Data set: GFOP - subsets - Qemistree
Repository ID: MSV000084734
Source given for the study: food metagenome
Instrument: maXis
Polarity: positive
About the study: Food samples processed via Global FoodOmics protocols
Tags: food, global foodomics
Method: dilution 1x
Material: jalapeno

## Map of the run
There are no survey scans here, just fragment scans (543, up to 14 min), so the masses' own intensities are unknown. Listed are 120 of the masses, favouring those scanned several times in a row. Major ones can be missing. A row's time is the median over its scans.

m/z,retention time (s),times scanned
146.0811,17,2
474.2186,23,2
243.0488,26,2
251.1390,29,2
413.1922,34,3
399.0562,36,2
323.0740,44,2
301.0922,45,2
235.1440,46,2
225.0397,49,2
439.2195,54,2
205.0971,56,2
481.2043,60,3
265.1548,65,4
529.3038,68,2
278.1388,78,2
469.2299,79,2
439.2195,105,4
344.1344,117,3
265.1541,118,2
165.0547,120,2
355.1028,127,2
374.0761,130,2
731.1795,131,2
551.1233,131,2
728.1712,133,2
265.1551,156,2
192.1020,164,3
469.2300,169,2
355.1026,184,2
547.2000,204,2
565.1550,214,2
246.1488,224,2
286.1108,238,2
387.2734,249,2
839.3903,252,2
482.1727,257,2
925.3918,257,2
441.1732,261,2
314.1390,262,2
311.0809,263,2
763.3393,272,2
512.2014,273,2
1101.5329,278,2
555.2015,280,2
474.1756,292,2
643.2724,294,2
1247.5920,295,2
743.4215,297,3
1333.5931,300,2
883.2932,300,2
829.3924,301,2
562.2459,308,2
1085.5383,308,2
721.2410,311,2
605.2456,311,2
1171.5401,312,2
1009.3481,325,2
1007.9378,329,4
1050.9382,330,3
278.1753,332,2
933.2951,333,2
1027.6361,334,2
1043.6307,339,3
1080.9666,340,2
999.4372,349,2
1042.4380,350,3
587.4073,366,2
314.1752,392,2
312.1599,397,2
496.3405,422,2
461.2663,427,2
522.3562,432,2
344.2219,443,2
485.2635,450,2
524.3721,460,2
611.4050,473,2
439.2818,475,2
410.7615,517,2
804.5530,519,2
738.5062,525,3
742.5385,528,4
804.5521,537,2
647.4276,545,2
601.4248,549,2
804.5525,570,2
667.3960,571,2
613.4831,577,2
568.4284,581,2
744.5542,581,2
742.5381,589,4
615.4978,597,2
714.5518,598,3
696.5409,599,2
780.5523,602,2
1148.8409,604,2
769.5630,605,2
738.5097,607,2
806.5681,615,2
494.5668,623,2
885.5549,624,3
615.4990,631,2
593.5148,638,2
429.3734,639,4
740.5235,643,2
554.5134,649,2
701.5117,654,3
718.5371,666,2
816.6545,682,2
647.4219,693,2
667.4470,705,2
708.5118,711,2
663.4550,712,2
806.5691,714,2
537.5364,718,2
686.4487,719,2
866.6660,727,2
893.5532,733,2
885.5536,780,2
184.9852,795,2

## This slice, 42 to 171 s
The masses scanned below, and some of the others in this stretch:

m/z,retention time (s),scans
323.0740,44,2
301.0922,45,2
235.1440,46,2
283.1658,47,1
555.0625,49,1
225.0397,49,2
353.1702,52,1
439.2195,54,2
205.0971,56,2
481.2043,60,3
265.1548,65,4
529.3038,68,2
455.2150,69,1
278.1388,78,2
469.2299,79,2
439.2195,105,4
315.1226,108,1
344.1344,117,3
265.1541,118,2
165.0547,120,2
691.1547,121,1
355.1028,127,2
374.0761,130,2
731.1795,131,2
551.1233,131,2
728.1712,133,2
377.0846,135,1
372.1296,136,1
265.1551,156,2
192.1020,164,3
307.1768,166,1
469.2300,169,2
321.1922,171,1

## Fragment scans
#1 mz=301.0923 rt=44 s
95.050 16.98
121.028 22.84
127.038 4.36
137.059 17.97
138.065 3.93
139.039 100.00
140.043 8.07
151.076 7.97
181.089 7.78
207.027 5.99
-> Mass differences fit C6H10O5 to 139.039, C6H12O6 to 121.028. By mass alone: 151.076 C9H11O2+, 139.039 C7H7O3+.

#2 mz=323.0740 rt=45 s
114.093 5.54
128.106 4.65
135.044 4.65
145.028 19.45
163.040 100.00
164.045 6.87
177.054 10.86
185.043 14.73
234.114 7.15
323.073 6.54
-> Likely formula C13H16O8 ([M+Na]+, ion C13H16NaO8+). Another ion of the same compound would help confirm this. Estimated probability 0.92.
Assigned peaks: 135.044: C8H7O2+ | 145.028: C9H5O2+ | 163.040: C9H7O3+ | 177.054: C10H9O3+ | 185.043: C6H10NaO5+ | 323.073: C13H16NaO8+ (precursor)

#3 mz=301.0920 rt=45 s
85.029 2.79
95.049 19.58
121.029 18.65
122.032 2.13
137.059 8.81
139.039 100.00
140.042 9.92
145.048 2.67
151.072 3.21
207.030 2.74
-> Appears at about the same time as scan 2, and together they fit one molecule, C13H16O8, as [M+Na]+ there and [M+H]+ here. So this ion is probably C13H17O8+.
Possible structures for C13H16O8 [M+H]+ (probability): Benzoic acid + 1O, O-Hex, O=C(O)c1ccc(OC2OC(CO)C(O)C(O)C2O)cc1 (10%) | 1-(4-Hydroxybenzoyl)glucose, O=C(OC1OC(CO)C(O)C(O)C1O)c1ccc(O)cc1 (9%) | something else (81%)
Assigned peaks: 95.049: C6H7O+ | 121.029: C7H5O2+ | 137.059: C8H9O2+ | 139.039: C7H7O3+

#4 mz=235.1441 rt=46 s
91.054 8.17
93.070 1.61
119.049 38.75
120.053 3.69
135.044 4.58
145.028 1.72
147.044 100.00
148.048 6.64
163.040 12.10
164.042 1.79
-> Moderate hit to Coumaroyl putrescin, NCCCCNC(=O)C=Cc1ccc(O)cc1; C13H18N2O2 as [M+H]+. The formula is firmer than the structure.
Assigned peaks: 91.054: C7H7+ | 119.049: C8H7O+ | 147.044: C9H7O2+

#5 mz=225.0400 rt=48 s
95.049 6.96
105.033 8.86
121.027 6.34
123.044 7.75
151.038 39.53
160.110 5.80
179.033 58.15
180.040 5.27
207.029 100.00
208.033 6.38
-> Composition C10H9O6+; not identified further. Estimated probability 1.00.
Assigned peaks: 95.049: C6H7O+ | 105.033: C7H5O+ | 123.044: C7H7O2+ | 151.038: C8H7O3+ | 179.033: C9H7O4+ | 207.029: C10H7O5+

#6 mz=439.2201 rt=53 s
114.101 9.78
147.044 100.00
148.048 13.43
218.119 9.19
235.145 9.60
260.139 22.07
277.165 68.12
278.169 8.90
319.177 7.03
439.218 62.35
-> Likely formula C20H30N4O7 ([M+H]+, ion C20H31N4O7+). Estimated probability 0.99.
Possible structures for C20H30N4O7 [M+H]+ (probability): N=C(NCCCCNC(=O)C=Cc1ccc(O)cc1)NC1OC(CO)C(O)C(O)C1O (in silico) (15%) | something else (85%)
Assigned peaks: 147.044: C9H7O2+ | 260.139: C14H18N3O2+ | 277.165: C14H21N4O2+ | 319.177: C16H23N4O3+ | 439.218: C20H31N4O7+ (precursor)

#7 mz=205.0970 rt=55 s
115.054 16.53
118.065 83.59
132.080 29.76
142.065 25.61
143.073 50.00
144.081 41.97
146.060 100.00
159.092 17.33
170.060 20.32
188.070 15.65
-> Level 2: Tryptophan | C11H12N2O2 | [M+H]+ | NC(Cc1c[nH]c2ccccc12)C(=O)O.
Assigned peaks: 115.054: C9H7+ | 118.065: C8H8N+ from *c1c[nH]c2ccccc12 | 132.080: C9H10N+ from *Cc1c[nH]c2ccccc12 | 142.065: C10H8N+ | 143.073: C10H9N+• | 144.081: C10H10N+ | 146.060: C9H8NO+ | 159.092: C10H11N2+ tryptophan immonium | 170.060: C11H8NO+ | 188.070: C11H10NO2+

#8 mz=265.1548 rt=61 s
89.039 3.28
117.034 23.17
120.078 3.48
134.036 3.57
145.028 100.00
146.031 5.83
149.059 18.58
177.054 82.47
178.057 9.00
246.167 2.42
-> C14H20N2O3, seen as [M+H]+. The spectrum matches Feruloylputrescine, c1c(C=CC(=O)NCCCCN)ccc(O)c1OC (MSI level 2). Regioisomers cannot be ruled out by MS2.
Assigned peaks: 89.039: C7H5+ | 117.034: C8H5O+ | 145.028: C9H5O2+ | 149.059: C9H9O2+ from *C=Cc1ccc(O)c(OC)c1 | 177.054: C10H9O3+ feruloyl acylium

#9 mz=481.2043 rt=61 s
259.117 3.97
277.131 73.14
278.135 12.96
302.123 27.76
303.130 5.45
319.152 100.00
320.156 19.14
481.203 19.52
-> Mass differences fit C6H10O5 to 319.152.

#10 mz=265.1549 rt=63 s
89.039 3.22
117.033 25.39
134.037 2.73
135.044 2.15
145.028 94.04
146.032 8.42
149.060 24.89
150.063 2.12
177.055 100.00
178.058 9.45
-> C14H20N2O3, seen as [M+H]+. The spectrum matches Feruloylputrescine, COc1cc(C=CC(=O)NCCCCN)ccc1O (MSI level 2).
Assigned peaks: 89.039: C7H5+ | 117.033: C8H5O+ | 135.044: C8H7O2+ | 145.028: C9H5O2+ | 149.060: C9H9O2+ from *C=Cc1ccc(O)c(OC)c1 | 177.055: C10H9O3+ feruloyl acylium

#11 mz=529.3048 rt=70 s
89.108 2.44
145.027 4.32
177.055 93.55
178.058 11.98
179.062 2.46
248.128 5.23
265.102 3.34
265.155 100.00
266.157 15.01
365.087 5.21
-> Elutes with scan 8, and the two masses fit one molecule, C14H20N2O3, as [M+H]+ there and [2M+H]+ here. The ion is then C28H41N4O6+.
Assigned peaks: 177.055: C10H9O3+ | 248.128: C14H18NO3+ | 265.155: C14H21N2O3+

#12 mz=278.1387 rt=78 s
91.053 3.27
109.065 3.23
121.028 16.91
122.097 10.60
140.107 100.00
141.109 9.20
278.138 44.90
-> Likely formula C15H19NO4 ([M+H]+, ion C15H20NO4+). Estimated probability 1.00.
Assigned peaks: 121.028: C7H5O2+ | 122.097: C8H12N+ | 140.107: C8H14NO+ | 278.138: C15H20NO4+ (precursor)

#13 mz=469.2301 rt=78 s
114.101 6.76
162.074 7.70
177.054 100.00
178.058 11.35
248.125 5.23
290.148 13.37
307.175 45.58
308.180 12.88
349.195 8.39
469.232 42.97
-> Likely formula C21H32N4O8 ([M+H]+, ion C21H33N4O8+). Estimated probability 0.77.
Assigned peaks: 177.054: C10H9O3+ | 349.195: C15H29N2O7+ | 469.232: C21H33N4O8+ (precursor)

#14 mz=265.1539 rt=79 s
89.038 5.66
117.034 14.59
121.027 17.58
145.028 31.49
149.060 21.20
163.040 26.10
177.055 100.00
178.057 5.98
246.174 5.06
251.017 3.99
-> C14H20N2O3, seen as [M+H]+; assigned to Feruloylputrescine, COc1cc(C=CC(=O)NCCCCN)ccc1O. Estimated probability 0.93.
Possible structures for C14H20N2O3 [M+H]+ (probability): Feruloylputrescine, COc1cc(C=CC(=O)NCCCCN)ccc1O (93%) | something else (7%)
Assigned peaks: 89.038: C7H5+ | 117.034: C8H5O+ | 145.028: C9H5O2+ | 149.060: C9H9O2+ from *C=Cc1ccc(O)c(OC)c1 | 177.055: C10H9O3+ feruloyl acylium

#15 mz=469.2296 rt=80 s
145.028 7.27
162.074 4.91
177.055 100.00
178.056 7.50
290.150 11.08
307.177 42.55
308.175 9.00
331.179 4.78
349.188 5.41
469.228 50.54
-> Likely formula C21H32N4O8 ([M+H]+, ion C21H33N4O8+). Estimated probability 0.77.
Assigned peaks: 145.028: C9H5O2+ | 177.055: C10H9O3+ | 290.150: C15H20N3O3+ | 307.177: C15H23N4O3+ | 308.175: C19H22N3O+ | 469.228: C21H33N4O8+ (precursor)

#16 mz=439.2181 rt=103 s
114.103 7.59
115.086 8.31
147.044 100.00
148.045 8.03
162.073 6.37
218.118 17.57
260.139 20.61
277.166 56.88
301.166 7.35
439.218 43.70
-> Likely formula C20H30N4O7 ([M+H]+, ion C20H31N4O7+). Estimated probability 0.99. Likely class: Cinnamic acids and derivatives.
Possible structures for C20H30N4O7 [M+H]+ (probability): N=C(NCCCCNC(=O)C=Cc1ccc(O)cc1)NC1OC(CO)C(O)C(O)C1O (in silico) (15%) | something else (85%)
Assigned peaks: 114.103: C5H12N3+ | 115.086: C5H11N2O+ | 147.044: C9H7O2+ | 218.118: C13H16NO2+ | 260.139: C14H18N3O2+ | 277.166: C14H21N4O2+ | 301.166: C16H21N4O2+ | 439.218: C20H31N4O7+ (precursor)

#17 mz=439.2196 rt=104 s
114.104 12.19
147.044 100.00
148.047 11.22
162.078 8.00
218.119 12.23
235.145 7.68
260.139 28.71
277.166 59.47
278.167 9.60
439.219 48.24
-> Likely formula C20H30N4O7 ([M+H]+, ion C20H31N4O7+). Estimated probability 0.99.
Possible structures for C20H30N4O7 [M+H]+ (probability): N=C(NCCCCNC(=O)C=Cc1ccc(O)cc1)NC1OC(CO)C(O)C(O)C1O (in silico) (15%) | something else (85%)
Assigned peaks: 147.044: C9H7O2+ | 235.145: C13H19N2O2+ | 260.139: C14H18N3O2+ | 277.166: C14H21N4O2+ | 439.219: C20H31N4O7+ (precursor)

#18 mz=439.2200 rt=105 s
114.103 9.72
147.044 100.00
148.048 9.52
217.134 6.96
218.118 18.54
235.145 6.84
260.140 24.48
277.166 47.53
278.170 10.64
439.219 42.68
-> Likely formula C20H30N4O7 ([M+H]+, ion C20H31N4O7+). Estimated probability 0.99. Likely class: Cinnamic acids and derivatives.
Possible structures for C20H30N4O7 [M+H]+ (probability): N=C(NCCCCNC(=O)C=Cc1ccc(O)cc1)NC1OC(CO)C(O)C(O)C1O (in silico) (15%) | something else (85%)
Assigned peaks: 114.103: C5H12N3+ | 147.044: C9H7O2+ | 217.134: C13H17N2O+ | 218.118: C13H16NO2+ | 235.145: C13H19N2O2+ | 260.140: C14H18N3O2+ | 277.166: C14H21N4O2+ | 439.219: C20H31N4O7+ (precursor)

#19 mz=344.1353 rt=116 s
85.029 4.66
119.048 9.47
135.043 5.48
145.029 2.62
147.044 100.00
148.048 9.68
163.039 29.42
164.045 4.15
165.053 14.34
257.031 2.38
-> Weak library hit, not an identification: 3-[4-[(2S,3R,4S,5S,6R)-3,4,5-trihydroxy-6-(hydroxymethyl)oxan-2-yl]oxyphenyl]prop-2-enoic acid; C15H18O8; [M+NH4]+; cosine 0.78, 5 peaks.

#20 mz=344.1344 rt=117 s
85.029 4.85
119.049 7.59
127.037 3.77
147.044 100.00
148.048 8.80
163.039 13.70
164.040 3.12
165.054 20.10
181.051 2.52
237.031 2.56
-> Tentatively Coumaroyl Hexoside, O=C(C=Cc1ccc(O)cc1)OC1OC(CO)C(O)C(O)C1O or a related isomer (C15H18O8, [M+NH4]+). Estimated probability 0.56.
Assigned peaks: 85.029: C4H5O2+ | 119.049: C8H7O+ | 147.044: C9H7O2+ | 163.039: C9H7O3+ | 165.054: C9H9O3+

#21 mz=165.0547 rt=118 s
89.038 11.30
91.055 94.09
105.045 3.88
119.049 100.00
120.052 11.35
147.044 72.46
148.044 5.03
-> Composition C9H9O3+; not identified further. Estimated probability 1.00.
Assigned peaks: 89.038: C7H5+ | 91.055: C7H7+ | 119.049: C8H7O+ | 147.044: C9H7O2+

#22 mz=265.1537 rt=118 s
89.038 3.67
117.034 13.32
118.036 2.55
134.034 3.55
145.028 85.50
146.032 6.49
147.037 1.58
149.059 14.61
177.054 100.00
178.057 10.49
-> Neutral formula C14H20N2O3 ([M+H]+); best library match Feruloylputrescine, SMILES O(C)c1cc(C=CC(=O)NCCCCN)ccc1O. Stereochemistry is not determined.
Assigned peaks: 89.038: C7H5+ | 117.034: C8H5O+ | 145.028: C9H5O2+ | 149.059: C9H9O2+ from *C=Cc1ccc(O)c(OC)c1 | 177.054: C10H9O3+ feruloyl acylium

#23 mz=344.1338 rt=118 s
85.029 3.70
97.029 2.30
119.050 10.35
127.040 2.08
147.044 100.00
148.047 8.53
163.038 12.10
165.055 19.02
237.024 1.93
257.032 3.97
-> Tentatively Coumaroyl Hexoside, O=C(C=Cc1ccc(O)cc1)OC1OC(CO)C(O)C(O)C1O or a related isomer (C15H18O8, [M+NH4]+). Estimated probability 0.56.
Assigned peaks: 119.050: C8H7O+ | 147.044: C9H7O2+ | 163.038: C9H7O3+ | 165.055: C9H9O3+

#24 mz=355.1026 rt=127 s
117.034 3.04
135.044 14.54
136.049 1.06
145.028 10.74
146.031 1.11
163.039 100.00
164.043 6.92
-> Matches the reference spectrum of Chlorogenic Acid. Formula C16H18O9, ion [M+H]+, structure c1cc(O)c(O)cc1C=CC(=O)OC1CC(O)(C(=O)O)CC(O)C1O. The isomer Cryptochlorogenic acid (O=C(C=Cc1ccc(O)c(O)c1)OC1C(O)CC(O)(C(=O)O)CC1O) fits about as well.
Assigned peaks: 117.034: C8H5O+ | 135.044: C8H7O2+ | 145.028: C9H5O2+ | 163.039: C9H7O3+

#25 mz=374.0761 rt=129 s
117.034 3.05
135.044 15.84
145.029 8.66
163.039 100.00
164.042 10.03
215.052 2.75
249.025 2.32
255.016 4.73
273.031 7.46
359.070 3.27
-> Unknown.

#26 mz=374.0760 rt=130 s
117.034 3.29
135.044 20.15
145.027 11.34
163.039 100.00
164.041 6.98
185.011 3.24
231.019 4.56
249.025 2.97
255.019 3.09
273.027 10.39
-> Unassigned.

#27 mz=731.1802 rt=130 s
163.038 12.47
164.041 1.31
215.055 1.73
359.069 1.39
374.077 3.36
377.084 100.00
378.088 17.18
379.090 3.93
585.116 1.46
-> Appears at about the same time as scan 24, and together they fit one molecule, C16H18O9, as [M+H]+ there and [2M+Na]+ here. That would make the ion C32H36NaO18+.
Assigned peaks: 163.038: C9H7O3+ | 377.084: C16H18NaO9+

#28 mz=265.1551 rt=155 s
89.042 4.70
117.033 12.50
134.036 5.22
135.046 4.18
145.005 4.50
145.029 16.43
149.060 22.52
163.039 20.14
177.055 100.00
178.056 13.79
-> Formula C14H20N2O3, ion [M+H]+. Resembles Feruloylputrescine (COc1cc(C=CC(=O)NCCCCN)ccc1O) but not peak for peak; possibly an isomer.
Assigned peaks: 117.033: C8H5O+ | 145.029: C9H5O2+ | 149.060: C9H9O2+ | 163.039: C9H7O3+ | 177.055: C10H9O3+

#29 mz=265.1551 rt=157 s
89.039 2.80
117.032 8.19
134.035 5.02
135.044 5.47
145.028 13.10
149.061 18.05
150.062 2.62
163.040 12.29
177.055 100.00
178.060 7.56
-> C14H20N2O3, seen as [M+H]+; assigned to Feruloylputrescine, COc1cc(C=CC(=O)NCCCCN)ccc1O. Estimated probability 0.94.
Possible structures for C14H20N2O3 [M+H]+ (probability): Feruloylputrescine, COc1cc(C=CC(=O)NCCCCN)ccc1O (94%) | something else (6%)
Assigned peaks: 135.044: C8H7O2+ | 145.028: C9H5O2+ | 149.061: C9H9O2+ from *C=Cc1ccc(O)c(OC)c1 | 163.040: C9H7O3+ caffeoyl acylium | 177.055: C10H9O3+ feruloyl acylium

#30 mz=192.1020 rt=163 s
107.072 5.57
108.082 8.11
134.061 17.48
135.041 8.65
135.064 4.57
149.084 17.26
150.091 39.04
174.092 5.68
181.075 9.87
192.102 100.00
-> Composition C11H14NO2+; not identified further. Estimated probability 1.00. Likely class: Pyridines and derivatives.
Assigned peaks: 107.072: C7H9N+• | 134.061: C8H8NO+ | 149.084: C9H11NO+• | 150.091: C9H12NO+ | 192.102: C11H14NO2+ (precursor)

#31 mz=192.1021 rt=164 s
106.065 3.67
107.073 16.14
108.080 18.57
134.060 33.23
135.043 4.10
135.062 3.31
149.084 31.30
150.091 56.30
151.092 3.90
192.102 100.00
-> Composition C11H14NO2+; not identified further. Estimated probability 1.00.
Assigned peaks: 106.065: C7H8N+ | 107.073: C7H9N+• | 108.080: C7H10N+ | 134.060: C8H8NO+ | 149.084: C9H11NO+• | 150.091: C9H12NO+ | 192.102: C11H14NO2+ (precursor)

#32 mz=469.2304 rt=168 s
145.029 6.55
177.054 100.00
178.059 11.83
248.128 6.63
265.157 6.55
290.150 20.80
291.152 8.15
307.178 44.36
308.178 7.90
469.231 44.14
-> Likely formula C21H32N4O8 ([M+H]+, ion C21H33N4O8+). Estimated probability 0.77.
Assigned peaks: 177.054: C10H9O3+ | 248.128: C14H18NO3+ | 290.150: C15H20N3O3+ | 307.178: C17H25NO4+• | 469.231: C21H33N4O8+ (precursor)

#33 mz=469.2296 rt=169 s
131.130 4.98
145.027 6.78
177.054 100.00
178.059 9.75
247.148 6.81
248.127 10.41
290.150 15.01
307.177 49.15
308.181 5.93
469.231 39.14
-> Likely formula C21H32N4O8 ([M+H]+, ion C21H33N4O8+). Estimated probability 0.72.
Assigned peaks: 177.054: C10H9O3+ | 247.148: C19H19+ | 290.150: C15H20N3O3+ | 307.177: C15H23N4O3+ | 469.231: C21H33N4O8+ (precursor)

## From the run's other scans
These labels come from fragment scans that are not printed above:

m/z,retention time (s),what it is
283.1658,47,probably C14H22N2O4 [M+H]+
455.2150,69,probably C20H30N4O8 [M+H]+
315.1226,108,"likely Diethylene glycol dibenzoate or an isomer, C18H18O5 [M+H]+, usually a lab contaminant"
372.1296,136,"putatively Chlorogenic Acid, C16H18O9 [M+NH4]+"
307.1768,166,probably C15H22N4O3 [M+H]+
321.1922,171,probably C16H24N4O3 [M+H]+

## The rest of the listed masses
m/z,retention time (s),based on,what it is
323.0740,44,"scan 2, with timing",probably [M+Na]+ of the molecule that gives 301.0922 (C13H16O8)
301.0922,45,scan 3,probably C13H16O8 [M+H]+
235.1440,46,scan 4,"tentatively Coumaroyl putrescin or an isomer, C13H18N2O2 [M+H]+"
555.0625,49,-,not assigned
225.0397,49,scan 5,C10H9O6+
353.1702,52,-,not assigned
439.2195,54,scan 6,probably C20H30N4O7 [M+H]+
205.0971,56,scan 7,"putatively Tryptophan, C11H12N2O2 [M+H]+"
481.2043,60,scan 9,not assigned
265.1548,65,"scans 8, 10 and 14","putatively Feruloylputrescine, C14H20N2O3 [M+H]+"
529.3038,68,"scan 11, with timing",probably [2M+H]+ of the molecule that gives 265.1548 (putatively Feruloylputrescine)
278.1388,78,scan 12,probably C15H19NO4 [M+H]+
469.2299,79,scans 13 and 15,probably C21H32N4O8 [M+H]+
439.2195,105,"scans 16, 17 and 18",probably C20H30N4O7 [M+H]+
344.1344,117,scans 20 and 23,"tentatively Coumaroyl Hexoside or an isomer, C15H18O8 [M+NH4]+"
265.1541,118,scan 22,"putatively Feruloylputrescine, C14H20N2O3 [M+H]+"
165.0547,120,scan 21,C9H9O3+
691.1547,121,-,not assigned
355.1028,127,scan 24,"putatively Chlorogenic Acid or an isomer, C16H18O9 [M+H]+"
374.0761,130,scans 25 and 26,not assigned
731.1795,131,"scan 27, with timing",probably [2M+Na]+ of the molecule that gives 355.1028 (putatively Chlorogenic Acid or an isomer)
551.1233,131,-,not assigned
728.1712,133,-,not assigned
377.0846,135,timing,probably [M+Na]+ of the molecule that gives 372.1296 (putatively Chlorogenic Acid)
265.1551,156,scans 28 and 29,"Feruloylputrescine, C14H20N2O3 [M+H]+"
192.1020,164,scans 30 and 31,C11H14NO2+
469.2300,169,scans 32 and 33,probably C21H32N4O8 [M+H]+

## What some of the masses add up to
- At 45 s, 2 masses probably come from one molecule, C13H16O8: 301.0922 [M+H]+ and 323.0740 [M+Na]+.
- At 65 s, 2 masses probably come from one molecule, putatively Feruloylputrescine (C14H20N2O3): 265.1548 [M+H]+ and 529.3038 [2M+H]+.
- At 127 s, 2 masses probably come from one molecule, putatively Chlorogenic Acid or an isomer (C16H18O9): 355.1028 [M+H]+ and 731.1795 [2M+Na]+.
- At 136 s, 2 masses probably come from one molecule, putatively Chlorogenic Acid (C16H18O9): 372.1296 [M+NH4]+ and 377.0846 [M+Na]+.